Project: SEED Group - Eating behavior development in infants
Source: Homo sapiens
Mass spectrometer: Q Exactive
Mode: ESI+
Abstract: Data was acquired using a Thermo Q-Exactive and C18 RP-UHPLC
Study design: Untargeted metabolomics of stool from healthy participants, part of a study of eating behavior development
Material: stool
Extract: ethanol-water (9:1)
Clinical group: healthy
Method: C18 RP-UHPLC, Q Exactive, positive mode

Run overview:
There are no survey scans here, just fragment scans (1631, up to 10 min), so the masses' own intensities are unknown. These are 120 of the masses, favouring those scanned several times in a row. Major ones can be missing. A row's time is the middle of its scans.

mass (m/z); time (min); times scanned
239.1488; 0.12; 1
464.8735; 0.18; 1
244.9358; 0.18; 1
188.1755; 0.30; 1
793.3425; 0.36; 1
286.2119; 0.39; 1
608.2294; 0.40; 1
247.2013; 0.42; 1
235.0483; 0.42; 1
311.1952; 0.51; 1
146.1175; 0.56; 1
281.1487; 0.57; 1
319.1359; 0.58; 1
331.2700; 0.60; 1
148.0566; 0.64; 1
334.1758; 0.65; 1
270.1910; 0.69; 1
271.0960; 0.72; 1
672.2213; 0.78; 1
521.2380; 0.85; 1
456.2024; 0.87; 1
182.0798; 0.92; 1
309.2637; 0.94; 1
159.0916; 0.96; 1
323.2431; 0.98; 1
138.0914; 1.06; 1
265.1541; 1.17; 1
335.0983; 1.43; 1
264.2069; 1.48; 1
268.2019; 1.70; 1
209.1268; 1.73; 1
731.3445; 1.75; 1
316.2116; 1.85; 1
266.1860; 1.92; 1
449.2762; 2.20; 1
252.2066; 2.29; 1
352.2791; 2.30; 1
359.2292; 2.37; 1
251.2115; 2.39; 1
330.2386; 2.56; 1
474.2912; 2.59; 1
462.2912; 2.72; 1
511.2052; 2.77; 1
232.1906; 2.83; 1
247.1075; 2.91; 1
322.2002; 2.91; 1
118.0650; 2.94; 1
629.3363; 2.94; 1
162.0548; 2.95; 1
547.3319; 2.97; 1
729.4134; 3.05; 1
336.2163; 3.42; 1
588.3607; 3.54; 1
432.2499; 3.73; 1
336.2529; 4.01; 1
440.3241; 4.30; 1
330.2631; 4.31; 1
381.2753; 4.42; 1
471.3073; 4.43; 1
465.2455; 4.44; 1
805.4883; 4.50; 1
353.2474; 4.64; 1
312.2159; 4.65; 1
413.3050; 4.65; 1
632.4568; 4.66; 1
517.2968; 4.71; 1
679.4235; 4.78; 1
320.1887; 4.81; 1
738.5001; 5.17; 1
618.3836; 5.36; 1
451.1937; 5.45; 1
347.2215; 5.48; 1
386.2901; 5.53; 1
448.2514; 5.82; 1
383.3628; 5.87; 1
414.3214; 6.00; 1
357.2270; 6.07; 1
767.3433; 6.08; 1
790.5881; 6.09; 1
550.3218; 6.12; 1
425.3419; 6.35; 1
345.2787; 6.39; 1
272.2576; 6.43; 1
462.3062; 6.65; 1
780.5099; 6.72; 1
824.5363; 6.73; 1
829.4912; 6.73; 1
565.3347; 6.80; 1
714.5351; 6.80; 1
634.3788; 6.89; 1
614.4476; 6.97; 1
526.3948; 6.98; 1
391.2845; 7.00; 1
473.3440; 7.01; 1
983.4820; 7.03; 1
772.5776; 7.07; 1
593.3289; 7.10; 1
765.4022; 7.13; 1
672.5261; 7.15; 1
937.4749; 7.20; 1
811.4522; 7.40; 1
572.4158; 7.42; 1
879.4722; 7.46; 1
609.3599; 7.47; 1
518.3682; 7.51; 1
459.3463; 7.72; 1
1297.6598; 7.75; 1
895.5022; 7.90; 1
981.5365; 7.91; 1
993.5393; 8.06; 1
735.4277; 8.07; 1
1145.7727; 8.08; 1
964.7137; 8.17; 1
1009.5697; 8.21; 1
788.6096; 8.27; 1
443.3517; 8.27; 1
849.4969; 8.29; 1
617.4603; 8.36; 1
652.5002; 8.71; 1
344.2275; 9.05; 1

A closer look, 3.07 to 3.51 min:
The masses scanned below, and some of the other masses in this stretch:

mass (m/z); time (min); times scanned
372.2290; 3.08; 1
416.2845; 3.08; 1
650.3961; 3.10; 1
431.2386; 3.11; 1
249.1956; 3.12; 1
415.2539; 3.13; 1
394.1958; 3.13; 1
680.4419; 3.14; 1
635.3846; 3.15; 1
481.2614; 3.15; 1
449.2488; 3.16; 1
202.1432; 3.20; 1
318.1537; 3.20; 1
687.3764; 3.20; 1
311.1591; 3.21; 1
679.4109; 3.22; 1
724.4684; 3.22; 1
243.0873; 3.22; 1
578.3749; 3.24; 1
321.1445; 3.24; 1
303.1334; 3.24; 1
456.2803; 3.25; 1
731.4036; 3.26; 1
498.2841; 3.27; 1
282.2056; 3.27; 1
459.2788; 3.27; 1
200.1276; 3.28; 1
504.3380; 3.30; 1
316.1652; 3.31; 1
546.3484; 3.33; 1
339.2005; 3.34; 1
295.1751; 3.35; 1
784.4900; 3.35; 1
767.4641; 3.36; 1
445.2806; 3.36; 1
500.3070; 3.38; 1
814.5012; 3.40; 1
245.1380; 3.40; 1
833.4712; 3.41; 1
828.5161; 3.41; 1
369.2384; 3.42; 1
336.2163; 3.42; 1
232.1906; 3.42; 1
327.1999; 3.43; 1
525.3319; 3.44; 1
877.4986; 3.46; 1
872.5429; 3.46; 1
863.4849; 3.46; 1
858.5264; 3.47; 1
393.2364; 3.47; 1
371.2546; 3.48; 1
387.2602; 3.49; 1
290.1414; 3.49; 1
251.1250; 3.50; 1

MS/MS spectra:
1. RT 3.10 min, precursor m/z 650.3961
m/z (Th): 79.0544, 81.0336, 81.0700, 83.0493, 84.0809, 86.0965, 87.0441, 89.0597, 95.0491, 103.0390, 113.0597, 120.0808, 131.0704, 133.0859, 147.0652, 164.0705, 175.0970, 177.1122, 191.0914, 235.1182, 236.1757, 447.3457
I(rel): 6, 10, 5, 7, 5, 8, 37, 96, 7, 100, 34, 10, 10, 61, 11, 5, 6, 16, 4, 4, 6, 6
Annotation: Ion C28H60NO15+, likely [M+NH4]+ of C28H56O15; structure open.
Annotated peaks:
79.0544 = C6H7+
81.0336 = C5H5O+
81.0700 = C6H9+
83.0493 = C5H7O+
87.0441 = C4H7O2+
89.0597 = C4H9O2+
95.0491 = C6H7O+
103.0390 = C4H7O3+
113.0597 = C6H9O2+
131.0704 = C6H11O3+
147.0652 = C6H11O4+
164.0705 = C9H10NO2+
175.0970 = C8H15O4+
177.1122 = C8H17O4+
191.0914 = C8H15O5+
235.1182 = C10H19O6+
Ranked candidates for C28H56O15 [M+NH4]+:
CCOC(=O)COCCOCCOCCOCCOCCOCCOCCOCCOCCOCCOCCOCCO (in silico) 6%
COC(=O)CCOCCOCCOCCOCCOCCOCCOCCOCCOCCOCCOCCOCCO 4%
none of these 90%

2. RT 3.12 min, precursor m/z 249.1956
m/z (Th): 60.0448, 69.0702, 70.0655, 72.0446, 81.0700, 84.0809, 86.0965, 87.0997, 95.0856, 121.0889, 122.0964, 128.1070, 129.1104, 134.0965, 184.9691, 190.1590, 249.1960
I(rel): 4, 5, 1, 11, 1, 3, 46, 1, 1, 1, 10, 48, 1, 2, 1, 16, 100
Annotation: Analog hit: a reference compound | CCNCCCCCNC(C)=O | [M+H]+ | delta +76.0313 | +C6H4. So [M+H]+ of C15H24N2O. Treat the relationship as a lead only.
Annotated peaks:
60.0448 = C2H6NO+
69.0702 = C5H9+
72.0446 = C3H6NO+
86.0965 = C5H12N+
128.1070 = C7H14NO+
190.1590 = C13H20N+
249.1960 = C15H25N2O+ precursor

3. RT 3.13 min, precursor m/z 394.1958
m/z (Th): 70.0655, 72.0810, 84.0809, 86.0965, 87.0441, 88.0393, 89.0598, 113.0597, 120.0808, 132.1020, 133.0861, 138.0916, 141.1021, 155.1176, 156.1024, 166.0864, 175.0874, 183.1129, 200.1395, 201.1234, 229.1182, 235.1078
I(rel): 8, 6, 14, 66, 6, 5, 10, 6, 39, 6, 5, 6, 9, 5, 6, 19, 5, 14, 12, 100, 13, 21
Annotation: Ion C19H28N3O6+, likely [M+H]+ of C19H27N3O6; structure open.
Annotated peaks:
70.0655 = C4H8N+
72.0810 = C4H10N+
84.0809 = C5H10N+
86.0965 = C5H12N+
87.0441 = C4H7O2+
88.0393 = C3H6NO2+
89.0598 = C4H9O2+
113.0597 = C6H9O2+
120.0808 = C8H10N+
132.1020 = C6H14NO2+
138.0916 = C8H12NO+
141.1021 = C7H13N2O+
155.1176 = C8H15N2O+
156.1024 = C8H14NO2+
166.0864 = C9H12NO2+
175.0874 = C10H11N2O+
183.1129 = C9H15N2O2+
200.1395 = C9H18N3O2+
201.1234 = C9H17N2O3+
229.1182 = C10H17N2O4+
235.1078 = C12H15N2O3+
Ranked candidates for C19H27N3O6 [M+H]+:
Asp-Ile-Phe, CCC(C)C(NC(=O)C(N)CC(=O)O)C(=O)NC(Cc1ccccc1)C(=O)O 52%
Asp-Leu-Phe, CC(C)CC(NC(=O)C(N)CC(=O)O)C(=O)NC(Cc1ccccc1)C(=O)O 7%
none of these 41%

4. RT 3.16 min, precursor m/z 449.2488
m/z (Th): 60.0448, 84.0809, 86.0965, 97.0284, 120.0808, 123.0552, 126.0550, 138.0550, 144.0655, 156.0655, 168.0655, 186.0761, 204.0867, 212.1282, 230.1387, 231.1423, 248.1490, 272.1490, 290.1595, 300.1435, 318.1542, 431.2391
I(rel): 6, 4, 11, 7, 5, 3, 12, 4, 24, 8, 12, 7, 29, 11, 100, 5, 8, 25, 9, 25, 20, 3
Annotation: Ion C20H37N2O9+, likely [M+H]+ of C20H36N2O9; structure open.
Annotated peaks:
60.0448 = C2H6NO+
86.0965 = C5H12N+
97.0284 = C5H5O2+
120.0808 = C8H10N+
126.0550 = C6H8NO2+
144.0655 = C6H10NO3+
156.0655 = C7H10NO3+
168.0655 = C8H10NO3+
186.0761 = C8H12NO4+
204.0867 = C8H14NO5+
212.1282 = C11H18NO3+
230.1387 = C11H20NO4+
248.1490 = C11H22NO5+
272.1490 = C13H22NO5+
290.1595 = C13H24NO6+
300.1435 = C14H22NO6+
318.1542 = C14H24NO7+

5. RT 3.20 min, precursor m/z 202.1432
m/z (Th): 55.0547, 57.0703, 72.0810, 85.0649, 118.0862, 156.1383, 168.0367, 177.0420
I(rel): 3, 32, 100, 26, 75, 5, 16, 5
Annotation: Ion C10H20NO3+, likely [M+H]+ of C10H19NO3; structure open.
Annotated peaks:
57.0703 = C4H9+
72.0810 = C4H10N+
85.0649 = C5H9O+
118.0862 = C5H12NO2+
156.1383 = C9H18NO+
Ranked candidates for C10H19NO3 [M+H]+:
3-methyl-2-(2-methylbutanoylamino)butanoic acid, CCC(C)C(=O)NC(C(=O)O)C(C)C (in silico) 7%
CC(C)CC(=O)NC(C(=O)O)C(C)C 4%
none of these 89%

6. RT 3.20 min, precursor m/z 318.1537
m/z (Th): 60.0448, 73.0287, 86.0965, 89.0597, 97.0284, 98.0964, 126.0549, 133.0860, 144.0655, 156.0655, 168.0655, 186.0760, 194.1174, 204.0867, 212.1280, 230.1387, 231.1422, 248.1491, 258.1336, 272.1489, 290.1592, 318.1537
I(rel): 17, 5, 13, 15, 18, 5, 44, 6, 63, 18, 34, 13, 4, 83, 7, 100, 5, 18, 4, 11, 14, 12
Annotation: Composition C14H24NO7+; not identified further.
Annotated peaks:
60.0448 = C2H6NO+
73.0287 = C3H5O2+
86.0965 = C5H12N+
89.0597 = C4H9O2+
97.0284 = C5H5O2+
98.0964 = C6H12N+
126.0549 = C6H8NO2+
144.0655 = C6H10NO3+
156.0655 = C7H10NO3+
168.0655 = C8H10NO3+
186.0760 = C8H12NO4+
194.1174 = C11H16NO2+
204.0867 = C8H14NO5+
212.1280 = C11H18NO3+
230.1387 = C11H20NO4+
248.1491 = C11H22NO5+
258.1336 = C12H20NO5+
272.1489 = C13H22NO5+
290.1592 = C13H24NO6+
318.1537 = C14H24NO7+ precursor

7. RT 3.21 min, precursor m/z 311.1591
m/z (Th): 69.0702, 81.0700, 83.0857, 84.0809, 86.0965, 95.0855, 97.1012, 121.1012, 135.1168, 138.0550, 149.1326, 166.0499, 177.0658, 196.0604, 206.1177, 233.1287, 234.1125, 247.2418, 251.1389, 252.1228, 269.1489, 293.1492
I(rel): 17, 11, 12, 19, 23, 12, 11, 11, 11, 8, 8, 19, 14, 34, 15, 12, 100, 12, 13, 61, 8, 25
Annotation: Tentative composition C15H23N2O5+. The call may need more than this one scan.
Annotated peaks:
69.0702 = C5H9+
81.0700 = C6H9+
83.0857 = C6H11+
84.0809 = C5H10N+
86.0965 = C5H12N+
95.0855 = C7H11+
97.1012 = C7H13+
135.1168 = C10H15+
138.0550 = C7H8NO2+
149.1326 = C11H17+
166.0499 = C8H8NO3+
177.0658 = C9H9N2O2+
196.0604 = C9H10NO4+
206.1177 = C12H16NO2+
233.1287 = C13H17N2O2+
234.1125 = C13H16NO3+
251.1389 = C13H19N2O3+
252.1228 = C13H18NO4+
269.1489 = C13H21N2O4+
293.1492 = C15H21N2O4+

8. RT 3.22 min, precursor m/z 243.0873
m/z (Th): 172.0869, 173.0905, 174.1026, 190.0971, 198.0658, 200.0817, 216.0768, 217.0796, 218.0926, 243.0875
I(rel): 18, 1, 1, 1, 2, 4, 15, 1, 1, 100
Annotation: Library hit: lumichrome; C12H10N4O2; [M+H]+; Cc1cc2nc3nc(O)nc(O)c3nc2cc1C.
Annotated peaks:
172.0869 = C10H10N3+
198.0658 = C11H8N3O+
200.0817 = C11H10N3O+
216.0768 = C11H10N3O2+
243.0875 = C12H11N4O2+ precursor

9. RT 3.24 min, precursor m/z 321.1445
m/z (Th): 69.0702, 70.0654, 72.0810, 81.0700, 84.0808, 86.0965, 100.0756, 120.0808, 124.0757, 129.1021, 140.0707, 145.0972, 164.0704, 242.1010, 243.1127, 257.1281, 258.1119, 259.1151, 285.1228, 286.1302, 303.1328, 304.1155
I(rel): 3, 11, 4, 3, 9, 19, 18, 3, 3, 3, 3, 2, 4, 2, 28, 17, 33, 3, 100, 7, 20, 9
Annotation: Ion C16H21N2O5+, likely [M+H]+ of C16H20N2O5; structure open.
Annotated peaks:
70.0654 = C4H8N+
72.0810 = C4H10N+
84.0808 = C5H10N+
86.0965 = C5H12N+
100.0756 = C5H10NO+
243.1127 = C14H15N2O2+
257.1281 = C15H17N2O2+
258.1119 = C15H16NO3+
285.1228 = C16H17N2O3+
303.1328 = C16H19N2O4+

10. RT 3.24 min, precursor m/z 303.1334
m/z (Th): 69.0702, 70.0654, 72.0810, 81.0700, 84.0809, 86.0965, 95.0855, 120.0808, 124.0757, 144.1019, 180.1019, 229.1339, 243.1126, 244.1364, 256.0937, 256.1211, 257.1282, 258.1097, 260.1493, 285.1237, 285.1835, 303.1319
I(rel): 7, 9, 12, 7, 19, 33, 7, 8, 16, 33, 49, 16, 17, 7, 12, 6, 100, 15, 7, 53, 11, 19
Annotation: Comes out with scan 9, and together they fit one molecule, C16H20N2O5, as [M+H]+ there and [M+H-H2O]+ here. That would make the ion C16H19N2O4+.
Annotated peaks:
69.0702 = C5H9+
70.0654 = C4H8N+
72.0810 = C4H10N+
81.0700 = C6H9+
84.0809 = C5H10N+
86.0965 = C5H12N+
95.0855 = C7H11+
120.0808 = C8H10N+
124.0757 = C7H10NO+
144.1019 = C7H14NO2+
180.1019 = C10H14NO2+
229.1339 = C14H17N2O+
243.1126 = C14H15N2O2+
257.1282 = C15H17N2O2+
285.1237 = C16H17N2O3+
303.1319 = C16H19N2O4+ precursor

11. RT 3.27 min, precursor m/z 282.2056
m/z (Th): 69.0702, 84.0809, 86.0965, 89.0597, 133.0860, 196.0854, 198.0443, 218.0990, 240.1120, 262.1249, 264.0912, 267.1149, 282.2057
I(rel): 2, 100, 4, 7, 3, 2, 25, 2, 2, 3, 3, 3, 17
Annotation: Ion C16H28NO3+, likely [M+H]+ of C16H27NO3; structure open.
Annotated peaks:
84.0809 = C5H10N+
282.2057 = C16H28NO3+ precursor

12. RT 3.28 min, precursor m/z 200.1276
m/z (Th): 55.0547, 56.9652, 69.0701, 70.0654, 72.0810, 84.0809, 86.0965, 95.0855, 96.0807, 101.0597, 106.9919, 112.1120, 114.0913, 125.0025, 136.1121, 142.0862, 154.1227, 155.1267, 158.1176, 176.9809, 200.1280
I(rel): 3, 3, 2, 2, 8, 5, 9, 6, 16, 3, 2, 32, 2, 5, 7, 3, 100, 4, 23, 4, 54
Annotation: Ion C10H18NO3+, likely [M+H]+ of C10H17NO3; structure open.
Annotated peaks:
72.0810 = C4H10N+
84.0809 = C5H10N+
86.0965 = C5H12N+
95.0855 = C7H11+
96.0807 = C6H10N+
112.1120 = C7H14N+
136.1121 = C9H14N+
154.1227 = C9H16NO+
158.1176 = C8H16NO2+
200.1280 = C10H18NO3+ precursor
Ranked candidates for C10H17NO3 [M+H]+:
3-methyl-2-[[(Z)-4-oxopent-2-en-2-yl]amino]butanoic acid, CC(=O)C=C(C)NC(C(=O)O)C(C)C 45%
none of these 55%

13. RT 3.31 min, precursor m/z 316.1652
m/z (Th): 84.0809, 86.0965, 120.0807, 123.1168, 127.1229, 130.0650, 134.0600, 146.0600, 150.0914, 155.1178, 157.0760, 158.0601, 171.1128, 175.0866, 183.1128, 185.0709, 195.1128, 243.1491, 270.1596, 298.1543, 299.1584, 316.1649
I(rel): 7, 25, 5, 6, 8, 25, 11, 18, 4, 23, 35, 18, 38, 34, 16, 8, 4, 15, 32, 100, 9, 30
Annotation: C17H21N3O3, [M+H]+, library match (level 2). SMILES CC(C)CC1NC(=O)C2CC3(O)c4ccccc4NC3N2C1=O Stereochemistry is not determined.
Annotated peaks:
84.0809 = C5H10N+
86.0965 = C5H12N+
120.0807 = C8H10N+
127.1229 = C7H15N2+
130.0650 = C9H8N+
134.0600 = C8H8NO+
146.0600 = C9H8NO+
150.0914 = C9H12NO+
155.1178 = C8H15N2O+
157.0760 = C10H9N2+
158.0601 = C10H8NO+
171.1128 = C8H15N2O2+
175.0866 = C10H11N2O+
183.1128 = C9H15N2O2+
185.0709 = C11H9N2O+
195.1128 = C10H15N2O2+
243.1491 = C15H19N2O+
270.1596 = C16H20N3O+
298.1543 = C17H20N3O2+
316.1649 = C17H22N3O3+ precursor

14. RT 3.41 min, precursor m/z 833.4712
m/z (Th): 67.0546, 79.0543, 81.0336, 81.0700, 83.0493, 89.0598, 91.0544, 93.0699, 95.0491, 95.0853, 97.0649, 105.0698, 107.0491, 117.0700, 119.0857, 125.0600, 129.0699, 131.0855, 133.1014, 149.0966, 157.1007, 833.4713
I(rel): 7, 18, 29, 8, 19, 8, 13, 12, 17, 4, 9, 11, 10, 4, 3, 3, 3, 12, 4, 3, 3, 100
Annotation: [M+Na]+ of C36H74O19; best candidate, uncertain: OCCOCCOCCOCCOCCOCCOCCOCCOCCOCCOCCOCCOCCOCCOCCOCCOCCOCCO. Another ion of the same compound would help confirm this.
Annotated peaks:
67.0546 = C5H7+
79.0543 = C6H7+
81.0336 = C5H5O+
81.0700 = C6H9+
83.0493 = C5H7O+
89.0598 = C4H9O2+
91.0544 = C7H7+
93.0699 = C7H9+
95.0491 = C6H7O+
95.0853 = C7H11+
97.0649 = C6H9O+
105.0698 = C8H9+
107.0491 = C7H7O+
117.0700 = C9H9+
119.0857 = C9H11+
125.0600 = C7H9O2+
129.0699 = C10H9+
131.0855 = C10H11+
149.0966 = C10H13O+
157.1007 = C12H13+
833.4713 = C36H74NaO19+ precursor

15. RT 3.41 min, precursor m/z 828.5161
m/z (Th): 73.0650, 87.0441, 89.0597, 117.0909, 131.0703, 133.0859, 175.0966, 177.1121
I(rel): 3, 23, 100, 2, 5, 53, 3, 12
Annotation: Elutes with scan 14, and the two masses fit one molecule, C36H74O19, as [M+Na]+ there and [M+NH4]+ here. Likely OCCOCCOCCOCCOCCOCCOCCOCCOCCOCCOCCOCCOCCOCCOCCOCCOCCOCCO (C36H74O19, [M+NH4]+).
Annotated peaks:
87.0441 = C4H7O2+
89.0597 = C4H9O2+ (*CCOCCO)
131.0703 = C6H11O3+
177.1121 = C8H17O4+ (*CCOCCOCCOCCO)
Ranked candidates for C36H74O19 [M+NH4]+:
OCCOCCOCCOCCOCCOCCOCCOCCOCCOCCOCCOCCOCCOCCOCCOCCOCCOCCO 70%
none of these 30%

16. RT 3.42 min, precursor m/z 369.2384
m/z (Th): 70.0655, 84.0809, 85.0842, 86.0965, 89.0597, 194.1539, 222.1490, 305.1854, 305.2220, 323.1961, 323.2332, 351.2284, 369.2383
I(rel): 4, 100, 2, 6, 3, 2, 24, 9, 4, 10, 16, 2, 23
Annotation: C19H33N2O5+ fits the precursor's mass; [M+H]+ of C19H32N2O5. Structure not assigned.
Annotated peaks:
84.0809 = C5H10N+
86.0965 = C5H12N+
222.1490 = C13H20NO2+
305.1854 = C17H25N2O3+
305.2220 = C18H29N2O2+
323.1961 = C17H27N2O4+
323.2332 = C18H31N2O3+
369.2383 = C19H33N2O5+ precursor

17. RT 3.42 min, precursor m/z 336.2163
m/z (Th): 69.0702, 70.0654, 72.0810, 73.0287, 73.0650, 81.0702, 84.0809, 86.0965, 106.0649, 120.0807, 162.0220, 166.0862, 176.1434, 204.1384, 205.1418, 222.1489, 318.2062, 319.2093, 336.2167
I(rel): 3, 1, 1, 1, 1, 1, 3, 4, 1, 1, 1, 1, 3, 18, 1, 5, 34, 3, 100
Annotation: Ion C19H30NO4+, likely [M+H]+ of C19H29NO4; structure open.
Annotated peaks:
69.0702 = C5H9+
84.0809 = C5H10N+
86.0965 = C5H12N+
176.1434 = C12H18N+
204.1384 = C13H18NO+
222.1489 = C13H20NO2+
318.2062 = C19H28NO3+
336.2167 = C19H30NO4+ precursor

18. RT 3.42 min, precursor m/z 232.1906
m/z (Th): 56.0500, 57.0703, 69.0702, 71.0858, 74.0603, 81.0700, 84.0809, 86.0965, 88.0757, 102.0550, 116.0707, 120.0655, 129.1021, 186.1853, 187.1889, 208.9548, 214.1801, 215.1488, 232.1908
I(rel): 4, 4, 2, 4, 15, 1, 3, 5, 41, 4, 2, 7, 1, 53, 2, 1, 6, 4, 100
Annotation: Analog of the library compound (CCCCCCCCNC(CO)C(=O)O); mass difference +14.0157, +CH2. Likely C12H25NO3, observed as [M+H]+. Treat the relationship as a lead only.
Annotated peaks:
56.0500 = C3H6N+
57.0703 = C4H9+
71.0858 = C5H11+
74.0603 = C3H8NO+
84.0809 = C5H10N+
88.0757 = C4H10NO+
102.0550 = C4H8NO2+
116.0707 = C5H10NO2+
120.0655 = C4H10NO3+
186.1853 = C11H24NO+
214.1801 = C12H24NO2+
232.1908 = C12H26NO3+ precursor

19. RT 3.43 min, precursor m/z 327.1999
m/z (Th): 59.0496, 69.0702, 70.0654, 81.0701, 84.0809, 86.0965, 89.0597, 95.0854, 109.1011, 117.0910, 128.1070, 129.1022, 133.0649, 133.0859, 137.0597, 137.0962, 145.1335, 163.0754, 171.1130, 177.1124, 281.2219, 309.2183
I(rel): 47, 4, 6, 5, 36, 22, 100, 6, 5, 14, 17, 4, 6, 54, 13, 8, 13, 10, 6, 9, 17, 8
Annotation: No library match. No confident formula. By mass alone: 137.0962 C9H13O+, 95.0854 C7H11+, 89.0597 C4H9O2+, 86.0965 C5H12N+, 84.0809 C5H10N+, 81.0701 C6H9+, 70.0654 C4H8N+, 59.0496 C3H7O+.

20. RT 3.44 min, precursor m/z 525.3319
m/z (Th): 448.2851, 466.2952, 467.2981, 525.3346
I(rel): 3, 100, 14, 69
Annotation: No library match. Formula candidates: C31H45N2O5+ 0.40.

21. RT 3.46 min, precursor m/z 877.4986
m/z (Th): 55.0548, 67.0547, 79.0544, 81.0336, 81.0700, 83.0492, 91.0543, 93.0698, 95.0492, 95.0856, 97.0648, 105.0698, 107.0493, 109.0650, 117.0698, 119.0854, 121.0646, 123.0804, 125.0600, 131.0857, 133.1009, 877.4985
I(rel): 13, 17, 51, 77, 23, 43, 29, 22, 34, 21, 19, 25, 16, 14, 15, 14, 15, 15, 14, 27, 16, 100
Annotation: Tentative composition C40H77O20+. Another ion of the same compound would help confirm this.
Annotated peaks:
55.0548 = C4H7+
67.0547 = C5H7+
79.0544 = C6H7+
81.0336 = C5H5O+
81.0700 = C6H9+
83.0492 = C5H7O+
91.0543 = C7H7+
93.0698 = C7H9+
95.0492 = C6H7O+
95.0856 = C7H11+
97.0648 = C6H9O+
105.0698 = C8H9+
107.0493 = C7H7O+
109.0650 = C7H9O+
117.0698 = C9H9+
119.0854 = C9H11+
121.0646 = C8H9O+
123.0804 = C8H11O+
125.0600 = C7H9O2+
131.0857 = C10H11+
877.4985 = C40H77O20+ precursor

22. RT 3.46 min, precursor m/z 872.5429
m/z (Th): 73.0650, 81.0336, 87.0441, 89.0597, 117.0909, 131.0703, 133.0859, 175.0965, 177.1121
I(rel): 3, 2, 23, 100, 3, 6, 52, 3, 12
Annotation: Likely OCCOCCOCCOCCOCCOCCOCCOCCOCCOCCOCCOCCOCCOCCOCCOCCOCCOCCOCCO (C38H78O20, [M+NH4]+).
Annotated peaks:
87.0441 = C4H7O2+
89.0597 = C4H9O2+ (*CCOCCO)
131.0703 = C6H11O3+
177.1121 = C8H17O4+ (*CCOCCOCCOCCO)
Ranked candidates for C38H78O20 [M+NH4]+:
OCCOCCOCCOCCOCCOCCOCCOCCOCCOCCOCCOCCOCCOCCOCCOCCOCCOCCOCCO 73%
none of these 27%

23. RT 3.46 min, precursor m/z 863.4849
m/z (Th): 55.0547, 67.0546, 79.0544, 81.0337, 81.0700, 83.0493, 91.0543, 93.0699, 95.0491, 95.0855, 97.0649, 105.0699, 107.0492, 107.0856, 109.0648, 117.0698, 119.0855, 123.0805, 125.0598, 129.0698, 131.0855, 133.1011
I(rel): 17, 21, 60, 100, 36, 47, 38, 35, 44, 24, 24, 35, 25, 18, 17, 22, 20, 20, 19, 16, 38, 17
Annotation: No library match. No confident formula. By mass alone: 131.0855 C10H11+, 129.0698 C10H9+, 125.0598 C7H9O2+, 123.0805 C8H11O+, 119.0855 C9H11+, 117.0698 C9H9+, 107.0856 C8H11+, 105.0699 C8H9+, 97.0649 C6H9O+, 95.0855 C7H11+, 93.0699 C7H9+, 91.0543 C7H7+, 83.0493 C5H7O+, 81.0700 C6H9+, 81.0337 C5H5O+, 79.0544 C6H7+, 67.0546 C5H7+, 55.0547 C4H7+.

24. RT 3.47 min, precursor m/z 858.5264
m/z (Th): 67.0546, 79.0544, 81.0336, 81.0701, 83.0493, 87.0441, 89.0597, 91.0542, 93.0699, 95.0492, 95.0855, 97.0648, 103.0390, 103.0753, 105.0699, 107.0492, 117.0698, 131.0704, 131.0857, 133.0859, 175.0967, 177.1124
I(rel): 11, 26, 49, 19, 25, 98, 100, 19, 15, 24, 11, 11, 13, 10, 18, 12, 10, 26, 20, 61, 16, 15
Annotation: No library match. No confident formula. By mass alone: 131.0857 C10H11+, 131.0704 C6H11O3+, 117.0698 C9H9+, 105.0699 C8H9+, 103.0390 C4H7O3+, 95.0855 C7H11+, 93.0699 C7H9+, 91.0542 C7H7+, 89.0597 C4H9O2+, 87.0441 C4H7O2+, 83.0493 C5H7O+, 81.0701 C6H9+, 81.0336 C5H5O+, 79.0544 C6H7+, 67.0546 C5H7+.

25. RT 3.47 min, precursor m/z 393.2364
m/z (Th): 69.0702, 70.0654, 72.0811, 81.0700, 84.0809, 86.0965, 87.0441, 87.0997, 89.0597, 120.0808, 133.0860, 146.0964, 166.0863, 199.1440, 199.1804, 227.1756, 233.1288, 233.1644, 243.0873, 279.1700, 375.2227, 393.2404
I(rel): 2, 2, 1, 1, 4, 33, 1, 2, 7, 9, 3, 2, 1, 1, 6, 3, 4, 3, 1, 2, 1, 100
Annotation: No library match. Formula candidates: C21H33N2O5+ 0.53. If right, neutral C21H32N2O5, [M+H]+. Under C21H33N2O5+: fragments: 279.1700 C15H23N2O3+, 233.1644 C14H21N2O+, 233.1288 C13H17N2O2+, 227.1756 C12H23N2O2+, 199.1804 C11H23N2O+, 146.0964 C10H12N+, 120.0808 C8H10N+, 87.0441 C4H7O2+, 86.0965 C5H12N+, 84.0809 C5H10N+, 72.0811 C4H10N+, 70.0654 C4H8N+, 69.0702 C5H9+.

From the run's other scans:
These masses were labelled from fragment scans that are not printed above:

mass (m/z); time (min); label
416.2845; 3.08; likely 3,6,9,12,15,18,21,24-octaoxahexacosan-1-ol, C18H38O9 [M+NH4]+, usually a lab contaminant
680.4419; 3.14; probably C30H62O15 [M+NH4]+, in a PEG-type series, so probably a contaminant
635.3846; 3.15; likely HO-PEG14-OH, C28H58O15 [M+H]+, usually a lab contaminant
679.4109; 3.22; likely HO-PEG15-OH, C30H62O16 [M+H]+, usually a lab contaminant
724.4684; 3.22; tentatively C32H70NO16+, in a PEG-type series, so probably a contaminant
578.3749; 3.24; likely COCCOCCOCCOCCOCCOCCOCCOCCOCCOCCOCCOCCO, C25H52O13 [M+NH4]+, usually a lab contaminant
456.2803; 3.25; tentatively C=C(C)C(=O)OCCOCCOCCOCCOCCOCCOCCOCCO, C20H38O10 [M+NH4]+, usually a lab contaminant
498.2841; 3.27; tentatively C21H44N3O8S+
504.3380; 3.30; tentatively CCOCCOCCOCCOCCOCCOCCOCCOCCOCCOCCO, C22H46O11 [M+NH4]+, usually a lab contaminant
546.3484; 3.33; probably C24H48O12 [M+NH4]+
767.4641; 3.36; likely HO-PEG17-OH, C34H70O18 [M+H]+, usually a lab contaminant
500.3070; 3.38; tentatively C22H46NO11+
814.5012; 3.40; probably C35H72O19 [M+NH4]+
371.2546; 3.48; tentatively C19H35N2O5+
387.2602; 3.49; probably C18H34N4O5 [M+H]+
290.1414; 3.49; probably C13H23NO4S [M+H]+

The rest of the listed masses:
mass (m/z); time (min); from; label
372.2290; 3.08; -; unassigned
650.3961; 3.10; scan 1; probably C28H56O15 [M+NH4]+, in a PEG-type series, so probably a contaminant
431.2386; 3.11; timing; probably [M+H-H2O]+ of the molecule that gives 449.2488 (C20H36N2O9)
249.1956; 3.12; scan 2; probably C15H24N2O [M+H]+
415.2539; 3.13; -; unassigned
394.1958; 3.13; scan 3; probably C19H27N3O6 [M+H]+
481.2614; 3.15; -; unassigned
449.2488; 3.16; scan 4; probably C20H36N2O9 [M+H]+
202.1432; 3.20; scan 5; probably C10H19NO3 [M+H]+
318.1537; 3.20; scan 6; C14H24NO7+
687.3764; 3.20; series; probably an ethoxylated polymer, in a series with steps of C2H4O
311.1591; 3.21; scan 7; tentatively C15H23N2O5+
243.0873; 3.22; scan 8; putatively lumichrome, C12H10N4O2 [M+H]+
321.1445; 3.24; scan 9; probably C16H20N2O5 [M+H]+
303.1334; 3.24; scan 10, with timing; probably [M+H-H2O]+ of the molecule that gives 321.1445 (C16H20N2O5)
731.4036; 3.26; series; probably an ethoxylated polymer, in a series with steps of C2H4O
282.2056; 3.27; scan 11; probably C16H27NO3 [M+H]+
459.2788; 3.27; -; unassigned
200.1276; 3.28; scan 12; probably C10H17NO3 [M+H]+
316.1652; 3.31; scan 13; putatively CC(C)CC1NC(=O)C2CC3(O)c4ccccc4NC3N2C1=O or an isomer, C17H21N3O3 [M+H]+
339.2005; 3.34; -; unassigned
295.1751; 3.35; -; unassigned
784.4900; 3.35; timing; probably [M+NH4]+ of the molecule that gives 767.4641 (likely HO-PEG17-OH), usually a lab contaminant
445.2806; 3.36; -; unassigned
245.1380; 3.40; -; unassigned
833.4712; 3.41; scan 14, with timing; probably [M+Na]+ of the molecule that gives 828.5161 (C36H74O19), usually a lab contaminant
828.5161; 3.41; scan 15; likely OCCOCCOCCOCCOCCOCCOCCOCCOCCOCCOCCOCCOCCOCCOCCOCCOCCOCCO, C36H74O19 [M+NH4]+, usually a lab contaminant
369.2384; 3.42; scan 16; probably C19H32N2O5 [M+H]+
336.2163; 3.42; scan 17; probably C19H29NO4 [M+H]+
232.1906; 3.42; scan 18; probably C12H25NO3 [M+H]+
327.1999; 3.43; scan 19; unassigned
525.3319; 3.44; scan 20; unassigned
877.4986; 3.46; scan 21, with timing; tentatively C40H77O20+, though it may just be [M+Na]+ of the molecule that gives 872.5429 (C38H78O20), usually a lab contaminant
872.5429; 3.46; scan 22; likely OCCOCCOCCOCCOCCOCCOCCOCCOCCOCCOCCOCCOCCOCCOCCOCCOCCOCCOCCO, C38H78O20 [M+NH4]+, usually a lab contaminant
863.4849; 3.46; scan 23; unassigned
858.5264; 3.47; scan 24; unassigned
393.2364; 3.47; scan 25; unassigned
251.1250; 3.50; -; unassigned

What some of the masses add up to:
- At 3.16 min, 2 masses probably come from one molecule, C20H36N2O9: 449.2488 [M+H]+ and 431.2386 [M+H-H2O]+.
- At 3.24 min, 2 masses probably come from one molecule, C16H20N2O5: 321.1445 [M+H]+ and 303.1334 [M+H-H2O]+.
- At 3.36 min, 2 masses probably come from one molecule, likely HO-PEG17-OH (C34H70O18), usually a lab contaminant: 767.4641 [M+H]+ and 784.4900 [M+NH4]+.
- At 3.41 min, 2 masses probably come from one molecule, likely OCCOCCOCCOCCOCCOCCOCCOCCOCCOCCOCCOCCOCCOCCOCCOCCOCCOCCO (C36H74O19), usually a lab contaminant: 828.5161 [M+NH4]+ and 833.4712 [M+Na]+.